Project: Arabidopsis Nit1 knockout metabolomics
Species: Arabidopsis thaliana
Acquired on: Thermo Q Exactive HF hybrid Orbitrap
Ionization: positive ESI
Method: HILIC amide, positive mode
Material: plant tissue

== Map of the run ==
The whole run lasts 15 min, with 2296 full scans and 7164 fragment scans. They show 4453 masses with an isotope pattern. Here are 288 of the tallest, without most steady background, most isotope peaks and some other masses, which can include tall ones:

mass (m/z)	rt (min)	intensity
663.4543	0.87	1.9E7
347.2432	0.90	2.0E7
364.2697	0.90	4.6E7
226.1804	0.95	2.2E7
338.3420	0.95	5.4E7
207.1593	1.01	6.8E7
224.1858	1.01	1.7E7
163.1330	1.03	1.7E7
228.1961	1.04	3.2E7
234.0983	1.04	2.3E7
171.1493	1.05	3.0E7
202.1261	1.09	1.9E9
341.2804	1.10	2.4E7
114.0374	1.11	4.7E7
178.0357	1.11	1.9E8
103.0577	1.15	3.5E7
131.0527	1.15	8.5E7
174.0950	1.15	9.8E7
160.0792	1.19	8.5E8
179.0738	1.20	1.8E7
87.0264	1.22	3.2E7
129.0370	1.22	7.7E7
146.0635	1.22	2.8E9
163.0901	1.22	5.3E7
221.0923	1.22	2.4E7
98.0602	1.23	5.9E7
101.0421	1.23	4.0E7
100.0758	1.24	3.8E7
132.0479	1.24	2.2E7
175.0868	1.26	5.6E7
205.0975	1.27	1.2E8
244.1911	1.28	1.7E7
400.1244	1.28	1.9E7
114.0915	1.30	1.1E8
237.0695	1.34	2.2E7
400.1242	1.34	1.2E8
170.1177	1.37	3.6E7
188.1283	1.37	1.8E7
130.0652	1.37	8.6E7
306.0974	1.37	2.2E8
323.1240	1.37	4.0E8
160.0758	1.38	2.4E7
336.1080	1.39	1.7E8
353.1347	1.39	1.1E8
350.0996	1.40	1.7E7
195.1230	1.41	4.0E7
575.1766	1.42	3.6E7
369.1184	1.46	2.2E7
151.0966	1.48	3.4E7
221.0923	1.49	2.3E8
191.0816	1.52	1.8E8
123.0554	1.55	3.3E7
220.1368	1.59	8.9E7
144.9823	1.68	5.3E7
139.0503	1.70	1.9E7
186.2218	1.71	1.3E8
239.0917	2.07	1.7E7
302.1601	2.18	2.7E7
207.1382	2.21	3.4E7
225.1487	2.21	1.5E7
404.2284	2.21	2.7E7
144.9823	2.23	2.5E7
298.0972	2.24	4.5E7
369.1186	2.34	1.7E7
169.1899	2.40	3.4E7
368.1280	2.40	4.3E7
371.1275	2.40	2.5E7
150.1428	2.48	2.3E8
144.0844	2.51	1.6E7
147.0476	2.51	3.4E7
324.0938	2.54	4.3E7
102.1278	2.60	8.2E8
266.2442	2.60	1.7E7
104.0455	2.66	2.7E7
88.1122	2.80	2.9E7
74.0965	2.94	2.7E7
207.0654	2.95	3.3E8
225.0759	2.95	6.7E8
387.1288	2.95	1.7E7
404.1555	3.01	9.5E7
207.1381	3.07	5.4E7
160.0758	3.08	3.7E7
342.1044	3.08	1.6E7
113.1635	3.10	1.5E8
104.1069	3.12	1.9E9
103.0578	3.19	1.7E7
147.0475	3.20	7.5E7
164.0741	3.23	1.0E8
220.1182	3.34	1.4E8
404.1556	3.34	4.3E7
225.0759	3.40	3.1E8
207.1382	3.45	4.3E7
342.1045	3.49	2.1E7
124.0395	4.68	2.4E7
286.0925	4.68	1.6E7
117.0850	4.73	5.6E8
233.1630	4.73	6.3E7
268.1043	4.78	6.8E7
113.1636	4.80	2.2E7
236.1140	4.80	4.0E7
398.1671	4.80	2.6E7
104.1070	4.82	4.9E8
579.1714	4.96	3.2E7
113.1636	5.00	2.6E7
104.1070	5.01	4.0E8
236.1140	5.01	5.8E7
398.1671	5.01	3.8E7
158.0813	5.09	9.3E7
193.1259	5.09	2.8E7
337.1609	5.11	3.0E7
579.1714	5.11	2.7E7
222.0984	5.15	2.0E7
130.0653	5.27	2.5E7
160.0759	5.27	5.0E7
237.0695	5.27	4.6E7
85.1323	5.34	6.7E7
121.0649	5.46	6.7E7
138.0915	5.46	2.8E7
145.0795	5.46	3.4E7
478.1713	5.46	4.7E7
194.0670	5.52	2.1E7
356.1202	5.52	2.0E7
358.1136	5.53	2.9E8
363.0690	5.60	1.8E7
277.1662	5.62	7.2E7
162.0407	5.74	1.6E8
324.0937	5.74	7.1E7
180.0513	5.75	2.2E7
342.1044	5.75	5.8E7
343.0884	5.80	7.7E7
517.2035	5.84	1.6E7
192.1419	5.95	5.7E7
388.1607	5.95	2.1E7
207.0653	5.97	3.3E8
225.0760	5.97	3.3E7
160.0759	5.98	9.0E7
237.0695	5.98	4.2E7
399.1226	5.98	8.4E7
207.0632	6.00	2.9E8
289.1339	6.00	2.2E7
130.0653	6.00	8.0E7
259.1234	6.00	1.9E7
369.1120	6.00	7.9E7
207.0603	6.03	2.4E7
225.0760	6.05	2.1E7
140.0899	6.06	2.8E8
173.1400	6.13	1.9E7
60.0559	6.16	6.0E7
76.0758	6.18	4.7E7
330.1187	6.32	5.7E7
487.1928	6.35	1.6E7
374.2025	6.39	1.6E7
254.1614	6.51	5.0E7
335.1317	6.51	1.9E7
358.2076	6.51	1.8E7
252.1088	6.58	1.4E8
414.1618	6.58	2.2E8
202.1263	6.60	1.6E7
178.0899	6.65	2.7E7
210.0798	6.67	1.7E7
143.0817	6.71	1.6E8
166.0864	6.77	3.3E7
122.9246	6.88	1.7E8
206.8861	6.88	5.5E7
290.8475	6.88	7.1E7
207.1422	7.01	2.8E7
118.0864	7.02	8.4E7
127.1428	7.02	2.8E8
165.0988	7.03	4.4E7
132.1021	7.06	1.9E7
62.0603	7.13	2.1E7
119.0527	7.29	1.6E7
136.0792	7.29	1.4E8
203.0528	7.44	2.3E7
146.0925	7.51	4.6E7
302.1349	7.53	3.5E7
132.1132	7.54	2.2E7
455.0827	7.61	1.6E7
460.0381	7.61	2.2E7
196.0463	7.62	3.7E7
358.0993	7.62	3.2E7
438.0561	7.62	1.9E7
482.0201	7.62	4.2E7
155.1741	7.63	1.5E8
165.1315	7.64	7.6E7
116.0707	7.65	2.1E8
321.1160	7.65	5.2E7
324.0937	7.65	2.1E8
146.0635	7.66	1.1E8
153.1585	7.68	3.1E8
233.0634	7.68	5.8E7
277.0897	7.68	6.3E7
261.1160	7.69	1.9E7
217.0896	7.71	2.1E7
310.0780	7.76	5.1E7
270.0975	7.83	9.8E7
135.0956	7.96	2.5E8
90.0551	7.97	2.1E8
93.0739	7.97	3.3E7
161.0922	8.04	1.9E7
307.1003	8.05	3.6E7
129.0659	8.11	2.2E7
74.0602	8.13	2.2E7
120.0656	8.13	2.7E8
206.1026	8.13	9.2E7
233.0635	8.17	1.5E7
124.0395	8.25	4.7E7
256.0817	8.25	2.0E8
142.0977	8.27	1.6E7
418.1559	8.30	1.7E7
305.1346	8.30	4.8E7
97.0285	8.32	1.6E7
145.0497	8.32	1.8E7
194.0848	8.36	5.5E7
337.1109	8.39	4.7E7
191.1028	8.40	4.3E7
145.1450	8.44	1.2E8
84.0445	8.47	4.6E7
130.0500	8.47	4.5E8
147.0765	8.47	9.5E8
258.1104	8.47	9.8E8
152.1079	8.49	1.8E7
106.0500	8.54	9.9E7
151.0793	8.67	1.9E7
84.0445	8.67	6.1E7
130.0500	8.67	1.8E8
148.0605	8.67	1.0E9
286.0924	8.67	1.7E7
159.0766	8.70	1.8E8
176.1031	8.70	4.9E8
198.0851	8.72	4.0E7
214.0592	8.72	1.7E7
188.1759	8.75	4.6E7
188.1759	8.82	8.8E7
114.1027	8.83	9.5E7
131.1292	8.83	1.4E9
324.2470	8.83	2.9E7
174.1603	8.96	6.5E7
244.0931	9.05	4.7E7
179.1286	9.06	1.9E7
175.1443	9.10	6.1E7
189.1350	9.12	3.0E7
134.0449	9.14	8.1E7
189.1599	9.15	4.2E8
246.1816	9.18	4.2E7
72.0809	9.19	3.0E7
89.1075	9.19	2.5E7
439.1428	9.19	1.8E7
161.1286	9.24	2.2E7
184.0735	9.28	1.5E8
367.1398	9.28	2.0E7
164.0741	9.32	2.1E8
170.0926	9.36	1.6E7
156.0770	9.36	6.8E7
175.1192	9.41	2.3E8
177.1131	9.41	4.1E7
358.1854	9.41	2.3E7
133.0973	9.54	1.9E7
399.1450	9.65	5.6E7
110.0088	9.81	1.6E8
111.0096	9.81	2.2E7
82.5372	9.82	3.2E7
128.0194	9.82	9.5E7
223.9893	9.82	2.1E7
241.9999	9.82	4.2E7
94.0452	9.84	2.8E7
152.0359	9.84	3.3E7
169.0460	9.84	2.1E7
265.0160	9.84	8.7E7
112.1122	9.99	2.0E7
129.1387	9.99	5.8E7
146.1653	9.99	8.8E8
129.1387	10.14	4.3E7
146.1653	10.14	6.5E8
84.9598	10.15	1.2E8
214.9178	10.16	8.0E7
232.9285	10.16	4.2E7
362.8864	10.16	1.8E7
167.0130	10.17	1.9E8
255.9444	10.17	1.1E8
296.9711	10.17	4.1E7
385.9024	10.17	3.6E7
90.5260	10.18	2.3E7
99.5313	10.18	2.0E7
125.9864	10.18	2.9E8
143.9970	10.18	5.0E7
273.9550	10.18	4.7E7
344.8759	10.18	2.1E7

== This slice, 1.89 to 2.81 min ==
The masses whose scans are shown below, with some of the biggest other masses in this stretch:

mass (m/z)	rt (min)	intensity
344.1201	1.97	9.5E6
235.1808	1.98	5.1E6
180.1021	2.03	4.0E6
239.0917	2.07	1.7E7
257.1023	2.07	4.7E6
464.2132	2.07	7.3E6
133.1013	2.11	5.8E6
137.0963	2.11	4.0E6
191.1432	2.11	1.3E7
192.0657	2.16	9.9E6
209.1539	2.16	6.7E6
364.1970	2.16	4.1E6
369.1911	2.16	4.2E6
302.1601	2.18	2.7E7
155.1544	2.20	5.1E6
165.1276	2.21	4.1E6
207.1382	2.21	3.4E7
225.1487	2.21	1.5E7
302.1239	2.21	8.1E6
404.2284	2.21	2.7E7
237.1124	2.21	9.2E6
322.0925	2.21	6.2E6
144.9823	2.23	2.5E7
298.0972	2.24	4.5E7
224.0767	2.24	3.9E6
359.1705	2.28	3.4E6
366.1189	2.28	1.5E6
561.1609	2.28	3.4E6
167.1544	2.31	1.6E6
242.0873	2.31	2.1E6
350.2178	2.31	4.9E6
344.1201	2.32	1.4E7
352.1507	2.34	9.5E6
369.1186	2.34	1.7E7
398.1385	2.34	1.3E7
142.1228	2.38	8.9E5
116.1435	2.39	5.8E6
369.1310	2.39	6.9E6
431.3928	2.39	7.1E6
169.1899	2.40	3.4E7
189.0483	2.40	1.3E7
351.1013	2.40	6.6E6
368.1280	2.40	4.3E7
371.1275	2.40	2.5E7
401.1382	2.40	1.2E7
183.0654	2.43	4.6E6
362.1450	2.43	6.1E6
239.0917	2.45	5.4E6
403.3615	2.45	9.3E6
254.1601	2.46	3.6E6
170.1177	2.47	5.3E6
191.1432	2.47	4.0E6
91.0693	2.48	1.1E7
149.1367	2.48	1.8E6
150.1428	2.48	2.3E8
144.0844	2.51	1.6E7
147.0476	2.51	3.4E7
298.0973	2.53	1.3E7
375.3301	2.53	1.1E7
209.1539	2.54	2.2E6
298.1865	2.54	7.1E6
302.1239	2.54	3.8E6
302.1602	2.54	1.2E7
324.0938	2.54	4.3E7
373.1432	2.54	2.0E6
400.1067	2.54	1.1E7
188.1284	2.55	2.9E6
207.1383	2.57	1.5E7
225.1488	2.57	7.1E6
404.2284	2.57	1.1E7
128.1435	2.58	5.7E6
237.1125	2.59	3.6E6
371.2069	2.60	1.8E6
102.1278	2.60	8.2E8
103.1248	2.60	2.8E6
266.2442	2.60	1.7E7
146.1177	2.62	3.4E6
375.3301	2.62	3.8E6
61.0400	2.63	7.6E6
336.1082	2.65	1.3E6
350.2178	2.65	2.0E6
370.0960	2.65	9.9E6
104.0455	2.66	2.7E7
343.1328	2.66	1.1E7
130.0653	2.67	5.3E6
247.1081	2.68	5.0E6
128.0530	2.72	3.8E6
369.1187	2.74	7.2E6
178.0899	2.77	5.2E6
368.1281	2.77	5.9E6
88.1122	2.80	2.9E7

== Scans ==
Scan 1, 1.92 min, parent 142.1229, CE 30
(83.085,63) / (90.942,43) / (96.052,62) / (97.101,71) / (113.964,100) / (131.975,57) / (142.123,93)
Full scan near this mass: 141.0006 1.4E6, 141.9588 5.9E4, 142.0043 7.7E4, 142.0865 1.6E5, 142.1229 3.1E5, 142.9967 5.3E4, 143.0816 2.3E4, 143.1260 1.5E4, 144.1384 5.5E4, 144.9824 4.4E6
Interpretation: Ion formula C8H16NO+; adduct and structure open. A better scan would help confirm this.

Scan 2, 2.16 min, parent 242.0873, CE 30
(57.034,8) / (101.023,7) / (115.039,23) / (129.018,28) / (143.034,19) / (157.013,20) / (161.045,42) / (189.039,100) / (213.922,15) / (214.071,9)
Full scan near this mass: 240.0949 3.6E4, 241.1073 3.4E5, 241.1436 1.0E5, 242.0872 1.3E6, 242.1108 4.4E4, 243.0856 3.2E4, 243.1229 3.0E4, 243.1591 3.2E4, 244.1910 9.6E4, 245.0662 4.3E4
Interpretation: C7H16NO8+; most likely C7H12O8 as [M+NH4]+. No structure assigned. Confidence 0.99.
Candidates for C7H12O8 [M+NH4]+, with the chance of each:
- 2,3,5-trihydroxy-4-methoxyhexanedioic acid, COC(C(O)C(=O)O)C(O)C(O)C(=O)O (7%)
- 3,4,5,6-tetrahydroxy-4-methoxyoxane-2-carboxylic acid, COC1(O)C(O)C(O)OC(C(=O)O)C1O (4%)
- 3,4,5,6-tetrahydroxy-3-methoxyoxane-2-carboxylic acid, COC1(O)C(C(=O)O)OC(O)C(O)C1O (4%)
- 2,3,4-trihydroxy-5-methoxyhexanedioic acid, COC(C(=O)O)C(O)C(O)C(O)C(=O)O (in silico) (3%)
- something else (82%)
Peaks:
- 57.034 = C3H5O+
- 101.023 = C4H5O3+
- 115.039 = C5H7O3+
- 129.018 = C5H5O4+
- 143.034 = C6H7O4+
- 157.013 = C6H5O5+
- 161.045 = C6H9O5+
- 189.039 = C7H9O6+

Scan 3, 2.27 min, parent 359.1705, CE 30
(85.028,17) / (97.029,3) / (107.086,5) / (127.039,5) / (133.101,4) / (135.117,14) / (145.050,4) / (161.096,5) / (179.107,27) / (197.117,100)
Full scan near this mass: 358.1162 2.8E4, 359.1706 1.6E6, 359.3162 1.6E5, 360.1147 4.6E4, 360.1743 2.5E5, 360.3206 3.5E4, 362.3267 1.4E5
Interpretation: Tentatively CC1(C)CC(OC2OC(CO)C(O)C(O)C2O)CC2(C)OC(=O)C=C12 or a related isomer (C17H26O8, [M+H]+). Confidence 0.62. Class: Organooxygen compounds.
Peaks:
- 85.028 = C4H5O2+
- 107.086 = C8H11+
- 127.039 = C6H7O3+
- 135.117 = C10H15+
- 161.096 = C11H13O+
- 179.107 = C11H15O2+
- 197.117 = C11H17O3+

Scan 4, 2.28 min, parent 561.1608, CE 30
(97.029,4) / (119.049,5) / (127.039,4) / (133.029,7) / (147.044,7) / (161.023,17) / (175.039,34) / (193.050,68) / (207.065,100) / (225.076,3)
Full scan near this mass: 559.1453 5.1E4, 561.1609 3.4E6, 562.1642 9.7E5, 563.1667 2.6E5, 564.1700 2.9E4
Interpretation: Ion formula C27H29O13+; adduct and structure open. Confidence 1.00.
Peaks:
- 97.029 = C5H5O2+
- 119.049 = C8H7O+
- 133.029 = C8H5O2+
- 147.044 = C9H7O2+
- 161.023 = C9H5O3+
- 175.039 = C10H7O3+
- 193.050 = C10H9O4+
- 207.065 = C11H11O4+

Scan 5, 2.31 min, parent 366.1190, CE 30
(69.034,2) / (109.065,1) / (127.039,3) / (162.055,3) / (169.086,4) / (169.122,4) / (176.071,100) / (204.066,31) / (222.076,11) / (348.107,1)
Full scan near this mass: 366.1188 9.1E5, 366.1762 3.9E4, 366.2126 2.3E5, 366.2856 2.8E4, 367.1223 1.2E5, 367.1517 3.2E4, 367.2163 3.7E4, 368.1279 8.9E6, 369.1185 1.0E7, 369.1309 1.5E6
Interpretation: Ion formula C17H20NO8+; adduct and structure open. Confidence 0.99.
Peaks:
- 169.086 = C9H13O3+
- 176.071 = C10H10NO2+
- 204.066 = C11H10NO3+
- 222.076 = C11H12NO4+

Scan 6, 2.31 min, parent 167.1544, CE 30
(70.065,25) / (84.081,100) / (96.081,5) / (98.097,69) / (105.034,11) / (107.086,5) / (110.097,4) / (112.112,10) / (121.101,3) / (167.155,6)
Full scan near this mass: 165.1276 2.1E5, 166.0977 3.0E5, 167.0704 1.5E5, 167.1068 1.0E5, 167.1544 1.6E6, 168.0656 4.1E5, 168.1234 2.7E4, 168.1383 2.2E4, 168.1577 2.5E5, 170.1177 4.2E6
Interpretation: Ion formula C10H19N2+; adduct and structure open. Confidence 0.99.
Peaks:
- 70.065 = C4H8N+
- 84.081 = C5H10N+
- 96.081 = C6H10N+
- 98.097 = C6H12N+
- 107.086 = C8H11+
- 110.097 = C7H12N+
- 112.112 = C7H14N+
- 167.155 = precursor

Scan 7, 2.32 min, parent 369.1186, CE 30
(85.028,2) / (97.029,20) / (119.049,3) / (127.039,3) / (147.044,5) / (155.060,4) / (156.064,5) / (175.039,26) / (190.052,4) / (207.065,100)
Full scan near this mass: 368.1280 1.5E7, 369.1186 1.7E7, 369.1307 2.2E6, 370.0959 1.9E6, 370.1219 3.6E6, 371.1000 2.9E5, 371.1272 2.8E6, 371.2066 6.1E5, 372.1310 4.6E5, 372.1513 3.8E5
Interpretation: Tentatively Sinapoylhexoside, COc1cc(C=CC(=O)OC2OC(CO)C(O)C(O)C2O)cc(OC)c1O or a related isomer (C17H22O10, [M+H-H2O]+). Confidence 0.62. Class: Cinnamic acids and derivatives.
Candidates for C17H22O10 [M+H-H2O]+, with the chance of each:
- Sinapoylhexoside, COc1cc(C=CC(=O)OC2OC(CO)C(O)C(O)C2O)cc(OC)c1O (22%)
- COc1cc(C=CC(=O)OC2C(O)C(O)OC(CO)C2O)cc(OC)c1O (7%)
- COc1cc(C=CC(=O)OCC(O)C(O)C(O)C(O)C=O)cc(OC)c1O (4%)
- something else (67%)
Peaks:
- 97.029 = C5H5O2+
- 147.044 = C9H7O2+
- 175.039 = C10H7O3+
- 207.065 = C11H11O4+

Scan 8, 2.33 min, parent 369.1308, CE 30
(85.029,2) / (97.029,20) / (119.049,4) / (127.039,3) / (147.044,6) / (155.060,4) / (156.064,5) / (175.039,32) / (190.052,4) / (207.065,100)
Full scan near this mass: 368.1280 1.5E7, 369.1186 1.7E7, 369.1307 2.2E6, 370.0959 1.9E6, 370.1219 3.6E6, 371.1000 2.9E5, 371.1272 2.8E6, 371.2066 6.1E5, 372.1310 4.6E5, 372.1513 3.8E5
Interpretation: C16H22N3O5S+; most likely C16H18N2O5S as [M+NH4]+. No structure assigned. The selected precursor is its M+1 isotope peak. Confidence 0.89. The spectrum may be mixed.

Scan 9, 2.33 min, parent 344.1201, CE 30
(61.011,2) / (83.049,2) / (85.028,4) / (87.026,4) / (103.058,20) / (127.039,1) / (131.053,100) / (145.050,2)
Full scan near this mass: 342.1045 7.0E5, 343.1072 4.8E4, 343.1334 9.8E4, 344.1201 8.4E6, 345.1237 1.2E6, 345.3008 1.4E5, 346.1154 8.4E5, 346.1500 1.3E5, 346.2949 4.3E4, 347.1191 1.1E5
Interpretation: C12H26NO6S2+; most likely C12H22O6S2 as [M+NH4]+. No structure assigned. Confidence 0.89.
Candidates for C12H22O6S2 [M+NH4]+, with the chance of each:
- CSCCCCC(=O)SC1OC(CO)C(O)C(O)C1O (in silico) (21%)
- something else (79%)
Peaks:
- 85.028 = C4H5O2+
- 103.058 = C5H11S+
- 131.053 = C6H11OS+

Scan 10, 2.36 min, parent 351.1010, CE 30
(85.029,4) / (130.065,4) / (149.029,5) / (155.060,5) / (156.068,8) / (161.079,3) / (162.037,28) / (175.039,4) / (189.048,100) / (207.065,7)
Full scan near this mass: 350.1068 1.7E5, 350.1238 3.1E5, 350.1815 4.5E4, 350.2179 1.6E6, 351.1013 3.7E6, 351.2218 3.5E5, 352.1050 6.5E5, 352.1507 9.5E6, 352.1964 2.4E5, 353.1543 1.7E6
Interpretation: C16H19N2O5S+; most likely C16H18N2O5S as [M+H]+. No structure assigned. Confidence 0.76.
Peaks:
- 155.060 = C10H7N2+
- 162.037 = C9H8NS+
- 189.048 = C10H9N2S+
- 207.065 = C11H11O4+

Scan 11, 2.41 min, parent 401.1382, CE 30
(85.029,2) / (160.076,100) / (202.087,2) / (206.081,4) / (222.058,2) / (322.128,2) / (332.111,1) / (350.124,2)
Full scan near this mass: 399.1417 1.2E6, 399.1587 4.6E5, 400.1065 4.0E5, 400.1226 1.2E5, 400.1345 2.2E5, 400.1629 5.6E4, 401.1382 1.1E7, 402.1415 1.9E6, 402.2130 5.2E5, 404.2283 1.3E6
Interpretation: C17H25N2O7S+; most likely C17H21NO7S as [M+NH4]+. No structure assigned. Confidence 0.83.
Peaks:
- 160.076 = C10H10NO+

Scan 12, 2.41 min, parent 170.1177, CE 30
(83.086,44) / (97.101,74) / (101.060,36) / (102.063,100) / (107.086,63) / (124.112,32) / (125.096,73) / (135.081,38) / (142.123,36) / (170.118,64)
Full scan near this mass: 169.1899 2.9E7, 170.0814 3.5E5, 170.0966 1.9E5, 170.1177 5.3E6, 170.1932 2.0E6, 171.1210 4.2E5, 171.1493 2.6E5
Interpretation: Ion formula C9H16NO2+; adduct and structure open. Confidence 1.00.
Peaks:
- 83.086 = C6H11+
- 97.101 = C7H13+
- 101.060 = C5H9O2+
- 107.086 = C8H11+
- 124.112 = C8H14N+
- 125.096 = C8H13O+
- 135.081 = C9H11O+
- 142.123 = C8H16NO+
- 170.118 = precursor

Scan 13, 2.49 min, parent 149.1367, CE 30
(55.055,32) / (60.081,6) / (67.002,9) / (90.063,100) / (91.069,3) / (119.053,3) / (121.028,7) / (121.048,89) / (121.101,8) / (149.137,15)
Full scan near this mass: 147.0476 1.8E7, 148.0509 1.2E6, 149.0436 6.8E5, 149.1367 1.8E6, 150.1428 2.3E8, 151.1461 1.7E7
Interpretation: Neutral losses: C3H9N to 90.063.

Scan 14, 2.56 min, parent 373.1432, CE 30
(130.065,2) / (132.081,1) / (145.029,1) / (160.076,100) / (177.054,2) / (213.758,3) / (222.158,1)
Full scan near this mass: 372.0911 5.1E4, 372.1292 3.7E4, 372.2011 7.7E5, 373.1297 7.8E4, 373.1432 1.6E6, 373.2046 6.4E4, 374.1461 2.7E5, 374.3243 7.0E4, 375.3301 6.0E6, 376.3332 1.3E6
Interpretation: Ranked ion formulas (unconfirmed): C16H25N2O6S+ 0.57; C19H22ClN4O2+ 0.28. The first would be C16H24N2O6S as [M+H]+.

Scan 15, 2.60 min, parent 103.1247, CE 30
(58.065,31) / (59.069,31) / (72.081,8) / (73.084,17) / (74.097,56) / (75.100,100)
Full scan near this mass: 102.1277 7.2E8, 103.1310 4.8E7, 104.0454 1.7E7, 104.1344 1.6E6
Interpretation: By mass alone: 74.097 C4H12N+, 72.081 C4H10N+, 58.065 C3H8N+. The spectrum may be mixed.

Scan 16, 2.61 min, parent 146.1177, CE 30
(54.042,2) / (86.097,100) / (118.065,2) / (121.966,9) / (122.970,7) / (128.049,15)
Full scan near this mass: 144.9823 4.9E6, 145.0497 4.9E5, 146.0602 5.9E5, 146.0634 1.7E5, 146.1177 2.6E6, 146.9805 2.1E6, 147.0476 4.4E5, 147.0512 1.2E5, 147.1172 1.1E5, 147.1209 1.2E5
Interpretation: Ion formula C7H16NO2+; adduct and structure open. A better scan would help confirm this. Confidence 0.95.
Peaks:
- 86.097 = C5H12N+

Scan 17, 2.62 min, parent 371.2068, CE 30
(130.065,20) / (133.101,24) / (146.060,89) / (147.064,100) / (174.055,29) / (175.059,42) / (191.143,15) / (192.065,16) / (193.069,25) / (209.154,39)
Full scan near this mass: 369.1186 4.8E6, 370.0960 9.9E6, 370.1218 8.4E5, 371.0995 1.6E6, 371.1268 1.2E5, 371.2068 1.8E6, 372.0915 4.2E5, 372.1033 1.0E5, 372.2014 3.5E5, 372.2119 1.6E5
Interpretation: Tentative composition C19H31O7+.

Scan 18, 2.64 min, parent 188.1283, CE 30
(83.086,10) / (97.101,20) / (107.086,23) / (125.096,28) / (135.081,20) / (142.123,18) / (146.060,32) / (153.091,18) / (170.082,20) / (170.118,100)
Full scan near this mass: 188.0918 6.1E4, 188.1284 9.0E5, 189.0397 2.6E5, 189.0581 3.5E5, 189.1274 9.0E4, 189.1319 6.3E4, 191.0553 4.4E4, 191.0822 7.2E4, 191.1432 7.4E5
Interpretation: C9H18NO3+; most likely C9H17NO3 as [M+H]+. No structure assigned. Confidence 0.92.
Peaks:
- 83.086 = C6H11+
- 97.101 = C7H13+
- 107.086 = C8H11+
- 125.096 = C8H13O+
- 135.081 = C9H11O+
- 142.123 = C8H16NO+
- 153.091 = C9H13O2+
- 170.118 = C9H16NO2+

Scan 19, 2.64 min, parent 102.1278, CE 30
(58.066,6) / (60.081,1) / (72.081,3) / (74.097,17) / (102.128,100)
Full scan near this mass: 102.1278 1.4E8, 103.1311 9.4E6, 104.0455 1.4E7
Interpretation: C6H16N+; most likely C6H15N as [M+H]+. No structure assigned. Confidence 0.92. Class: Organonitrogen compounds.
Candidates for C6H15N [M+H]+, with the chance of each:
- Triethylamine, CCN(CC)CC (45%)
- something else (55%)
Peaks:
- 58.066 = C3H8N+
- 72.081 = C4H10N+
- 74.097 = C4H12N+
- 102.128 = precursor

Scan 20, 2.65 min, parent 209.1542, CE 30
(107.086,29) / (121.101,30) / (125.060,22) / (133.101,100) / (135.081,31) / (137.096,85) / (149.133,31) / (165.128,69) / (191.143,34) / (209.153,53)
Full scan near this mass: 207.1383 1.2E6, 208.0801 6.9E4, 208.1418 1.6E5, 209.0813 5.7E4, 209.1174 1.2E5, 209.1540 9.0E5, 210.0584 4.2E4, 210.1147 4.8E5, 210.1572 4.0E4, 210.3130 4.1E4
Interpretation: Ion formula C13H21O2+; adduct and structure open. Confidence 1.00.
Peaks:
- 107.086 = C8H11+
- 121.101 = C9H13+
- 125.060 = C7H9O2+
- 133.101 = C10H13+
- 135.081 = C9H11O+
- 137.096 = C9H13O+
- 149.133 = C11H17+
- 165.128 = C11H17O+
- 191.143 = C13H19O+
- 209.153 = precursor

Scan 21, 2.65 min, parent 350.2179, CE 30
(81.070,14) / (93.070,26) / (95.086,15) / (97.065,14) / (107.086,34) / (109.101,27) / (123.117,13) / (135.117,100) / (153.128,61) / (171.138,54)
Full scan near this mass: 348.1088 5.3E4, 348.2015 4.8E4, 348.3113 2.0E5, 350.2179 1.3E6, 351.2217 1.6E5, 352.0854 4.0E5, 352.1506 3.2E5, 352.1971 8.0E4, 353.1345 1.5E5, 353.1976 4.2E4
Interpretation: C16H32NO7+; most likely C16H28O7 as [M+NH4]+. No structure assigned. Confidence 0.99.
Peaks:
- 81.070 = C6H9+
- 93.070 = C7H9+
- 95.086 = C7H11+
- 97.065 = C6H9O+
- 107.086 = C8H11+
- 109.101 = C8H13+
- 123.117 = C9H15+
- 135.117 = C10H15+
- 153.128 = C10H17O+
- 171.138 = C10H19O2+

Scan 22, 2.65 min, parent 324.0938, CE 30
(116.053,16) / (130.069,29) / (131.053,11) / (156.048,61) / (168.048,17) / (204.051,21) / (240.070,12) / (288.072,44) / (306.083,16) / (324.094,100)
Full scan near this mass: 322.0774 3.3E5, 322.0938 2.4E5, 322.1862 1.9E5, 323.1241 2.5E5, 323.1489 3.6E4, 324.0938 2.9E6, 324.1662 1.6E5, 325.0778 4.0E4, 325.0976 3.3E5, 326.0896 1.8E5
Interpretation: C12H22NO5S2+; most likely C12H21NO5S2 as [M+H]+. No structure assigned. Confidence 0.97.
Peaks:
- 116.053 = C5H10NS+
- 130.069 = C6H12NS+
- 131.053 = C6H11OS+
- 156.048 = C7H10NOS+
- 168.048 = C8H10NOS+
- 204.051 = C8H14NOS2+
- 240.070 = C11H14NO3S+
- 288.072 = C12H18NO3S2+
- 306.083 = C12H20NO4S2+
- 324.094 = precursor

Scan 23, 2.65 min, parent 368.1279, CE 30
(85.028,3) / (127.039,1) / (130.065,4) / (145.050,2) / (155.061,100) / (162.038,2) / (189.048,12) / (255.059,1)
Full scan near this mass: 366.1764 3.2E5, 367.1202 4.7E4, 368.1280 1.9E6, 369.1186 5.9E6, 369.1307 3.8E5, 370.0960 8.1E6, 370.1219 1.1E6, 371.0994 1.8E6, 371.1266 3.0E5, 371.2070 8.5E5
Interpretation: C16H22N3O5S+; most likely C16H18N2O5S as [M+NH4]+. No structure assigned. Confidence 0.97.
Candidates for C16H18N2O5S [M+NH4]+, with the chance of each:
- N#CC(SC1OC(CO)C(O)C(O)C1O)c1c[nH]c2ccccc12 (in silico) (20%)
- something else (80%)
Peaks:
- 155.061 = C10H7N2+
- 189.048 = C10H9N2S+

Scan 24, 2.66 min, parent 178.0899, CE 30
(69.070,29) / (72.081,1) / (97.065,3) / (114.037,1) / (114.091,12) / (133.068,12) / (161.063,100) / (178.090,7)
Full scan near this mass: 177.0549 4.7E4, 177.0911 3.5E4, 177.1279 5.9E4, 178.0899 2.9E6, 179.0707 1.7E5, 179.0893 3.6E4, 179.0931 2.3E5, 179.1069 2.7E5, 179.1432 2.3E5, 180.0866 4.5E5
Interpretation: C7H16NO2S+; most likely C7H15NO2S as [M+H]+. No structure assigned. Confidence 0.76.
Peaks:
- 69.070 = C5H9+
- 114.091 = C6H12NO+
- 133.068 = C6H13OS+
- 161.063 = C7H13O2S+
- 178.090 = precursor

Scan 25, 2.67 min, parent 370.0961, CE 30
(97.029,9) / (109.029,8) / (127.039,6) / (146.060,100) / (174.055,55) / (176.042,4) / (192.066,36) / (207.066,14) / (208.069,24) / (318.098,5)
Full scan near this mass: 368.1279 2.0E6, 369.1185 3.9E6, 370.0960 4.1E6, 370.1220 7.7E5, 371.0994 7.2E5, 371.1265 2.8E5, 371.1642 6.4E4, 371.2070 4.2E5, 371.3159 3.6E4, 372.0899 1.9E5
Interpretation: C16H20NO7S+; most likely C16H19NO7S as [M+H]+. No structure assigned. Confidence 0.96.
Peaks:
- 97.029 = C5H5O2+
- 109.029 = C6H5O2+
- 127.039 = C6H7O3+
- 146.060 = C9H8NO+
- 174.055 = C10H8NO2+
- 192.066 = C10H10NO3+
- 207.066 = C11H11O4+
- 318.098 = C16H16NO6+

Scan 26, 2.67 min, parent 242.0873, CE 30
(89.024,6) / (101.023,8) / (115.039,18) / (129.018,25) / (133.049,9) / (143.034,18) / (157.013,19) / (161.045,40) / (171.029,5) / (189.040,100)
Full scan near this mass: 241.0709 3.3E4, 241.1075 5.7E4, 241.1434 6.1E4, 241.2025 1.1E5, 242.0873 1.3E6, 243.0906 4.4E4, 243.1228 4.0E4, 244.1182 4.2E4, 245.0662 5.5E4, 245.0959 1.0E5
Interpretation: C7H16NO8+; most likely C7H12O8 as [M+NH4]+. No structure assigned. Confidence 1.00.
Candidates for C7H12O8 [M+NH4]+, with the chance of each:
- 2,3,5-trihydroxy-4-methoxyhexanedioic acid, COC(C(O)C(=O)O)C(O)C(O)C(=O)O (7%)
- 3,4,5,6-tetrahydroxy-4-methoxyoxane-2-carboxylic acid, COC1(O)C(O)C(O)OC(C(=O)O)C1O (4%)
- 3,4,5,6-tetrahydroxy-3-methoxyoxane-2-carboxylic acid, COC1(O)C(C(=O)O)OC(O)C(O)C1O (4%)
- 2,3,4-trihydroxy-5-methoxyhexanedioic acid, COC(C(=O)O)C(O)C(O)C(O)C(=O)O (in silico) (3%)
- something else (82%)
Peaks:
- 89.024 = C3H5O3+
- 101.023 = C4H5O3+
- 115.039 = C5H7O3+
- 129.018 = C5H5O4+
- 133.049 = C5H9O4+
- 143.034 = C6H7O4+
- 157.013 = C6H5O5+
- 161.045 = C6H9O5+
- 171.029 = C7H7O5+
- 189.040 = C7H9O6+

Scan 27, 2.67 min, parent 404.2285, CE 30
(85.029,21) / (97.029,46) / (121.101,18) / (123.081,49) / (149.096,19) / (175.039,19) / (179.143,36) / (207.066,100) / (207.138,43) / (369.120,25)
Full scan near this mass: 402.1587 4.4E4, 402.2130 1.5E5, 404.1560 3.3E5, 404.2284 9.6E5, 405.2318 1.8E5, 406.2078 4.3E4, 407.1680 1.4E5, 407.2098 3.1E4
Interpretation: C19H34NO8+; most likely C19H30O8 as [M+NH4]+. No structure assigned. Confidence 0.97.
Candidates for C19H30O8 [M+NH4]+, with the chance of each:
- CC(=O)C=CC12OC1(C)CC(OC1OC(CO)C(O)C(O)C1O)CC2(C)C (8%)
- Sonchuionoside C, CC(=O)C=CC1=C(C)C(O)C(OC2OC(CO)C(O)C(O)C2O)CC1(C)C (3%)
- something else (89%)
Peaks:
- 85.029 = C4H5O2+
- 97.029 = C5H5O2+
- 121.101 = C9H13+
- 123.081 = C8H11O+
- 149.096 = C10H13O+
- 175.039 = C10H7O3+
- 179.143 = C12H19O+
- 207.066 = C11H11O4+
- 207.138 = C13H19O2+

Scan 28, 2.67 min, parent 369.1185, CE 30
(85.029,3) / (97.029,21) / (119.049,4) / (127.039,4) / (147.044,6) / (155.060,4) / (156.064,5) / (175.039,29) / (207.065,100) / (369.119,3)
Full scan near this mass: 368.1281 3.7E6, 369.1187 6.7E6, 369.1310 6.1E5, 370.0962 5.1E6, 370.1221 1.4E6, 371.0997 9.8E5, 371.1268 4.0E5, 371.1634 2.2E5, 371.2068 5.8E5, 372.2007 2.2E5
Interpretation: Ion formula C17H21O9+; adduct and structure open. Confidence 1.00. Class: Cinnamic acids and derivatives.
Peaks:
- 97.029 = C5H5O2+
- 147.044 = C9H7O2+
- 175.039 = C10H7O3+
- 207.065 = C11H11O4+
- 369.119 = precursor

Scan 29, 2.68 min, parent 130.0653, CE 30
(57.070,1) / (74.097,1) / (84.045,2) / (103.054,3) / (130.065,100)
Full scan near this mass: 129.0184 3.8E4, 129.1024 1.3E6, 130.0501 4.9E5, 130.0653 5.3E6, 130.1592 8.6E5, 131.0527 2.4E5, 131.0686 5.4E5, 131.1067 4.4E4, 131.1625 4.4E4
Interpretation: Tentative composition C9H8N+.

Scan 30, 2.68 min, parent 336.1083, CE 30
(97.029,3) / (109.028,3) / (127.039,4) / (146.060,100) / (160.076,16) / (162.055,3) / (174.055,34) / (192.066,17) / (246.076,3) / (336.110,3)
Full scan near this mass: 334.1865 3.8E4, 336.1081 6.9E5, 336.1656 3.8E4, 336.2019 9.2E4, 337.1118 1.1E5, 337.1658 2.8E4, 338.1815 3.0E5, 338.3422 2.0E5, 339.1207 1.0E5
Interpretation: Ion formula C16H18NO7+; adduct and structure open. Confidence 1.00.
Candidates for C16H19NO8 [M+H-H2O]+, with the chance of each:
- 2-oxindole-3-acetyl-glucose, O=C(CC1C(=O)Nc2ccccc21)OC1OC(CO)C(O)C(O)C1O (8%)
- O=C(CC1C(=O)Nc2ccccc21)OCC1OC(O)C(O)C(O)C1O (in silico) (5%)
- something else (87%)
Peaks:
- 127.039 = C6H7O3+
- 146.060 = C9H8NO+
- 160.076 = C10H10NO+
- 174.055 = C10H8NO2+
- 192.066 = C10H10NO3+
- 336.110 = precursor

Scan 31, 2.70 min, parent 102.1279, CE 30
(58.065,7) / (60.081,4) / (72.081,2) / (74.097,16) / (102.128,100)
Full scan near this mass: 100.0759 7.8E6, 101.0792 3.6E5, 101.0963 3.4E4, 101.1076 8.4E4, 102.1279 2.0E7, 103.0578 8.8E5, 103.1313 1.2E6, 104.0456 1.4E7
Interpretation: C6H16N+; most likely C6H15N as [M+H]+. No structure assigned. Confidence 0.91. Class: Organonitrogen compounds.
Candidates for C6H15N [M+H]+, with the chance of each:
- Triethylamine, CCN(CC)CC (45%)
- something else (55%)
Peaks:
- 58.065 = C3H8N+
- 60.081 = C3H10N+
- 72.081 = C4H10N+
- 74.097 = C4H12N+
- 102.128 = precursor

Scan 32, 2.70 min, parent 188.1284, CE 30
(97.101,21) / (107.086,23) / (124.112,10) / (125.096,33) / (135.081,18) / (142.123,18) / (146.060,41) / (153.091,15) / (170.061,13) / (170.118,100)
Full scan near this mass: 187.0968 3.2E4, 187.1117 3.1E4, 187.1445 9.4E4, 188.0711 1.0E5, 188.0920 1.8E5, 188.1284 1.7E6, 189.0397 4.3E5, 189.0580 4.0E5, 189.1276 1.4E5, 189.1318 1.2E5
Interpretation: C9H18NO3+; most likely C9H17NO3 as [M+H]+. No structure assigned. Confidence 0.92.
Peaks:
- 97.101 = C7H13+
- 107.086 = C8H11+
- 124.112 = C8H14N+
- 125.096 = C8H13O+
- 135.081 = C9H11O+
- 142.123 = C8H16NO+
- 153.091 = C9H13O2+
- 170.118 = C9H16NO2+

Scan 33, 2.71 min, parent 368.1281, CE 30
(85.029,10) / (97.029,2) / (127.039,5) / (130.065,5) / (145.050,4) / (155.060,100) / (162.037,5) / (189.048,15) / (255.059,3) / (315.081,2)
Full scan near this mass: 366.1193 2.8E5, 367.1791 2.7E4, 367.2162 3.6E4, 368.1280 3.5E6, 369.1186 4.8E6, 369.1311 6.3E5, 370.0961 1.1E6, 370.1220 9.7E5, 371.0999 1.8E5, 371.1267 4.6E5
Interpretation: C16H22N3O5S+; most likely C16H18N2O5S as [M+NH4]+. No structure assigned. Confidence 0.97.
Candidates for C16H18N2O5S [M+NH4]+, with the chance of each:
- N#CC(SC1OC(CO)C(O)C(O)C1O)c1c[nH]c2ccccc12 (in silico) (20%)
- something else (80%)
Peaks:
- 85.029 = C4H5O2+
- 127.039 = C6H7O3+
- 130.065 = C9H8N+
- 145.050 = C6H9O4+
- 155.060 = C10H7N2+
- 162.037 = C9H8NS+
- 189.048 = C10H9N2S+

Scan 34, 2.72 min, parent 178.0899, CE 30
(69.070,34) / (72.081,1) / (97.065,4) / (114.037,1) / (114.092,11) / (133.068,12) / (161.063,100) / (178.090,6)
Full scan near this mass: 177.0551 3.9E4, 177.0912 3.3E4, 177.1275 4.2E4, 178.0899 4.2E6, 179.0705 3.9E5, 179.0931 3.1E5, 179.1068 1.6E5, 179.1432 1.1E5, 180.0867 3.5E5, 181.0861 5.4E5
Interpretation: C7H16NO2S+; most likely C7H15NO2S as [M+H]+. No structure assigned. Confidence 0.76.
Peaks:
- 69.070 = C5H9+
- 114.092 = C6H12NO+
- 133.068 = C6H13OS+
- 161.063 = C7H13O2S+
- 178.090 = precursor

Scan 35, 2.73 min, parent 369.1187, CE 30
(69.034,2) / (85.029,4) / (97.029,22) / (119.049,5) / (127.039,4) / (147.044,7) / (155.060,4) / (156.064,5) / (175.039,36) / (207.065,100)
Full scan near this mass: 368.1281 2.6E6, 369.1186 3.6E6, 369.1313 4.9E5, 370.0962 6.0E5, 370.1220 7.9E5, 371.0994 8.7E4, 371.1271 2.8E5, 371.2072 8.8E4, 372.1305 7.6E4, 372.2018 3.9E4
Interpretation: Ion formula C17H21O9+; adduct and structure open. Confidence 1.00. Class: Cinnamic acids and derivatives.
Peaks:
- 97.029 = C5H5O2+
- 119.049 = C8H7O+
- 127.039 = C6H7O3+
- 147.044 = C9H7O2+
- 175.039 = C10H7O3+
- 207.065 = C11H11O4+

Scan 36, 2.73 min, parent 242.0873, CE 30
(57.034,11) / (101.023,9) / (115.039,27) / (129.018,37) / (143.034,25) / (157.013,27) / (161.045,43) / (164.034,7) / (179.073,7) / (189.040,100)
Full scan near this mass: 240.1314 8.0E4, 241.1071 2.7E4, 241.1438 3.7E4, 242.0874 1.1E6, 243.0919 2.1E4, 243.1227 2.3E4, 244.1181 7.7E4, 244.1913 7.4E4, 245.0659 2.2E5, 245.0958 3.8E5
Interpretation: C7H16NO8+; most likely C7H12O8 as [M+NH4]+. No structure assigned. Confidence 1.00.
Candidates for C7H12O8 [M+NH4]+, with the chance of each:
- 2,3,5-trihydroxy-4-methoxyhexanedioic acid, COC(C(O)C(=O)O)C(O)C(O)C(=O)O (7%)
- 3,4,5,6-tetrahydroxy-4-methoxyoxane-2-carboxylic acid, COC1(O)C(O)C(O)OC(C(=O)O)C1O (4%)
- 3,4,5,6-tetrahydroxy-3-methoxyoxane-2-carboxylic acid, COC1(O)C(C(=O)O)OC(O)C(O)C1O (4%)
- 2,3,4-trihydroxy-5-methoxyhexanedioic acid, COC(C(=O)O)C(O)C(O)C(O)C(=O)O (in silico) (3%)
- something else (82%)
Peaks:
- 57.034 = C3H5O+
- 101.023 = C4H5O3+
- 115.039 = C5H7O3+
- 129.018 = C5H5O4+
- 143.034 = C6H7O4+
- 157.013 = C6H5O5+
- 161.045 = C6H9O5+
- 189.040 = C7H9O6+

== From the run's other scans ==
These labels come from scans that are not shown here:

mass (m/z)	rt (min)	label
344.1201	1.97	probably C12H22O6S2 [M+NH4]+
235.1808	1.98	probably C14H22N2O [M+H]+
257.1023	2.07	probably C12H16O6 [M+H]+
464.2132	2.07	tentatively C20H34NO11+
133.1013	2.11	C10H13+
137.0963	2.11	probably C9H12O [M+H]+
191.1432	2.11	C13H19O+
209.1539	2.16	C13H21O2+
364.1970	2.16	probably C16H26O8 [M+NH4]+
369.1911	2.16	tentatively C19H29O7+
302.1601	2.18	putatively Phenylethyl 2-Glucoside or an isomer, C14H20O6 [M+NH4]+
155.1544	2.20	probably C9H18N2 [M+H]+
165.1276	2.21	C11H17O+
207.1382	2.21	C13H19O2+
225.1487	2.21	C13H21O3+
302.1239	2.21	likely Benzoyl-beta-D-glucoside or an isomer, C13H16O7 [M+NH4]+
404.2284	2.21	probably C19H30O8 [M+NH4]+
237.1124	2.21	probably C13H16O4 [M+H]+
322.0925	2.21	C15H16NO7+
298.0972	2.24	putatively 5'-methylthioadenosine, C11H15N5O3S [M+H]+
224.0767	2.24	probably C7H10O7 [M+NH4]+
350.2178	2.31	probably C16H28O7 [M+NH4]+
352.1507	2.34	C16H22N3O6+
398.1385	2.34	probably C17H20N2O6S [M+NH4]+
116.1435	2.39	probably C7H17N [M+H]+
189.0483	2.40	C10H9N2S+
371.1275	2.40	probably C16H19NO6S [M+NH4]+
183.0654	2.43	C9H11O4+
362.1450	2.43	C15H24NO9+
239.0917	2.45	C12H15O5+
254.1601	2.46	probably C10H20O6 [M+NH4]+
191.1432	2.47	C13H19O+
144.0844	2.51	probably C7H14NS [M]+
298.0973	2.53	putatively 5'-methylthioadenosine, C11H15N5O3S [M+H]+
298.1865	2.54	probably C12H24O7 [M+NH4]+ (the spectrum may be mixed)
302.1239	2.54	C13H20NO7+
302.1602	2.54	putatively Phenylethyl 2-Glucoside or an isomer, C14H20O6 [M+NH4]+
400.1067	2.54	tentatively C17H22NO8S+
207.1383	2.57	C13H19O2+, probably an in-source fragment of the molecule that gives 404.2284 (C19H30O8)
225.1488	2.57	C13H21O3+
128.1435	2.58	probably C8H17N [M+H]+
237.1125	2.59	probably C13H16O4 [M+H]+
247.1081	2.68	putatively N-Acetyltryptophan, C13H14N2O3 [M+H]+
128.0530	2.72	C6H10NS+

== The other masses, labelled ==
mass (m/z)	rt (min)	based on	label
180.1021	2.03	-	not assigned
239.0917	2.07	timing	probably [M+H-H2O]+ of the molecule that gives 257.1023 (C12H16O6)
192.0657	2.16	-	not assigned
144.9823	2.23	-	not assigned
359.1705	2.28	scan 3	tentatively CC1(C)CC(OC2OC(CO)C(O)C(O)C2O)CC2(C)OC(=O)C=C12 or an isomer, C17H26O8 [M+H]+
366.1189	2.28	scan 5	C17H20NO8+
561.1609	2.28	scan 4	C27H29O13+
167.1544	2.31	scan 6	C10H19N2+
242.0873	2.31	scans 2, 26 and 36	probably C7H12O8 [M+NH4]+
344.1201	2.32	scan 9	probably C12H22O6S2 [M+NH4]+
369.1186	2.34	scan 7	tentatively Sinapoylhexoside or an isomer, C17H22O10 [M+H-H2O]+
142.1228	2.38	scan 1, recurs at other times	probably C8H16NO+ (perhaps background, or a peak's tail)
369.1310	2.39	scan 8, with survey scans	probably an isotope peak of 368.1280
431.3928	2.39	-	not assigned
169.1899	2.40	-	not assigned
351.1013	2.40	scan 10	probably C16H18N2O5S [M+H]+
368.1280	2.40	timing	probably [M+NH4]+ of the molecule that gives 351.1013 (C16H18N2O5S)
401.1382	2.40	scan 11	probably C17H21NO7S [M+NH4]+
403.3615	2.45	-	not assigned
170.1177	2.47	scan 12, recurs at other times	C9H16NO2+ (perhaps background, or a peak's tail)
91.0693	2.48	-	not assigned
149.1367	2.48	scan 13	not assigned
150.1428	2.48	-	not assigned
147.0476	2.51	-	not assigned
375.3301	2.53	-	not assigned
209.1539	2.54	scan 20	C13H21O2+
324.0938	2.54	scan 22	probably C12H21NO5S2 [M+H]+
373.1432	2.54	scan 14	not assigned
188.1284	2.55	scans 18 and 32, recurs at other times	probably C9H17NO3 [M+H]+ (perhaps background, or a peak's tail)
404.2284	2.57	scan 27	probably C19H30O8 [M+NH4]+
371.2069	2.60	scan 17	tentatively C19H31O7+
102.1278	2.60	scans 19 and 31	probably C6H15N [M+H]+
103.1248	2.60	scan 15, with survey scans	probably an isotope peak of 102.1278
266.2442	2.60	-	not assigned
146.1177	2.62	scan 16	probably C7H16NO2+
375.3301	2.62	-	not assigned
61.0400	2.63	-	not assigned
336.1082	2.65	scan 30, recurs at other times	C16H18NO7+ (perhaps background, or a peak's tail)
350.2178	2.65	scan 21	probably C16H28O7 [M+NH4]+
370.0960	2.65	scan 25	probably C16H19NO7S [M+H]+
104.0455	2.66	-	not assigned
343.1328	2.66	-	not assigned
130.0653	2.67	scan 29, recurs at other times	tentatively C9H8N+ (perhaps background, or a peak's tail)
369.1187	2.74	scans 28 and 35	C17H21O9+
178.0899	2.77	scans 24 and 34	probably C7H15NO2S [M+H]+
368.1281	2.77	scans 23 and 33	probably C16H18N2O5S [M+NH4]+
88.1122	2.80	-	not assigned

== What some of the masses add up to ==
- At 2.07 min, 2 masses probably come from one molecule, C12H16O6: 257.1023 [M+H]+ and 239.0917 [M+H-H2O]+.
- At 2.40 min, 2 masses probably come from one molecule, C16H18N2O5S: 351.1013 [M+H]+ and 368.1280 [M+NH4]+.
- At 2.57 min, 2 masses probably come from one molecule, C19H30O8: 404.2284 [M+NH4]+ and 207.1383 fragment.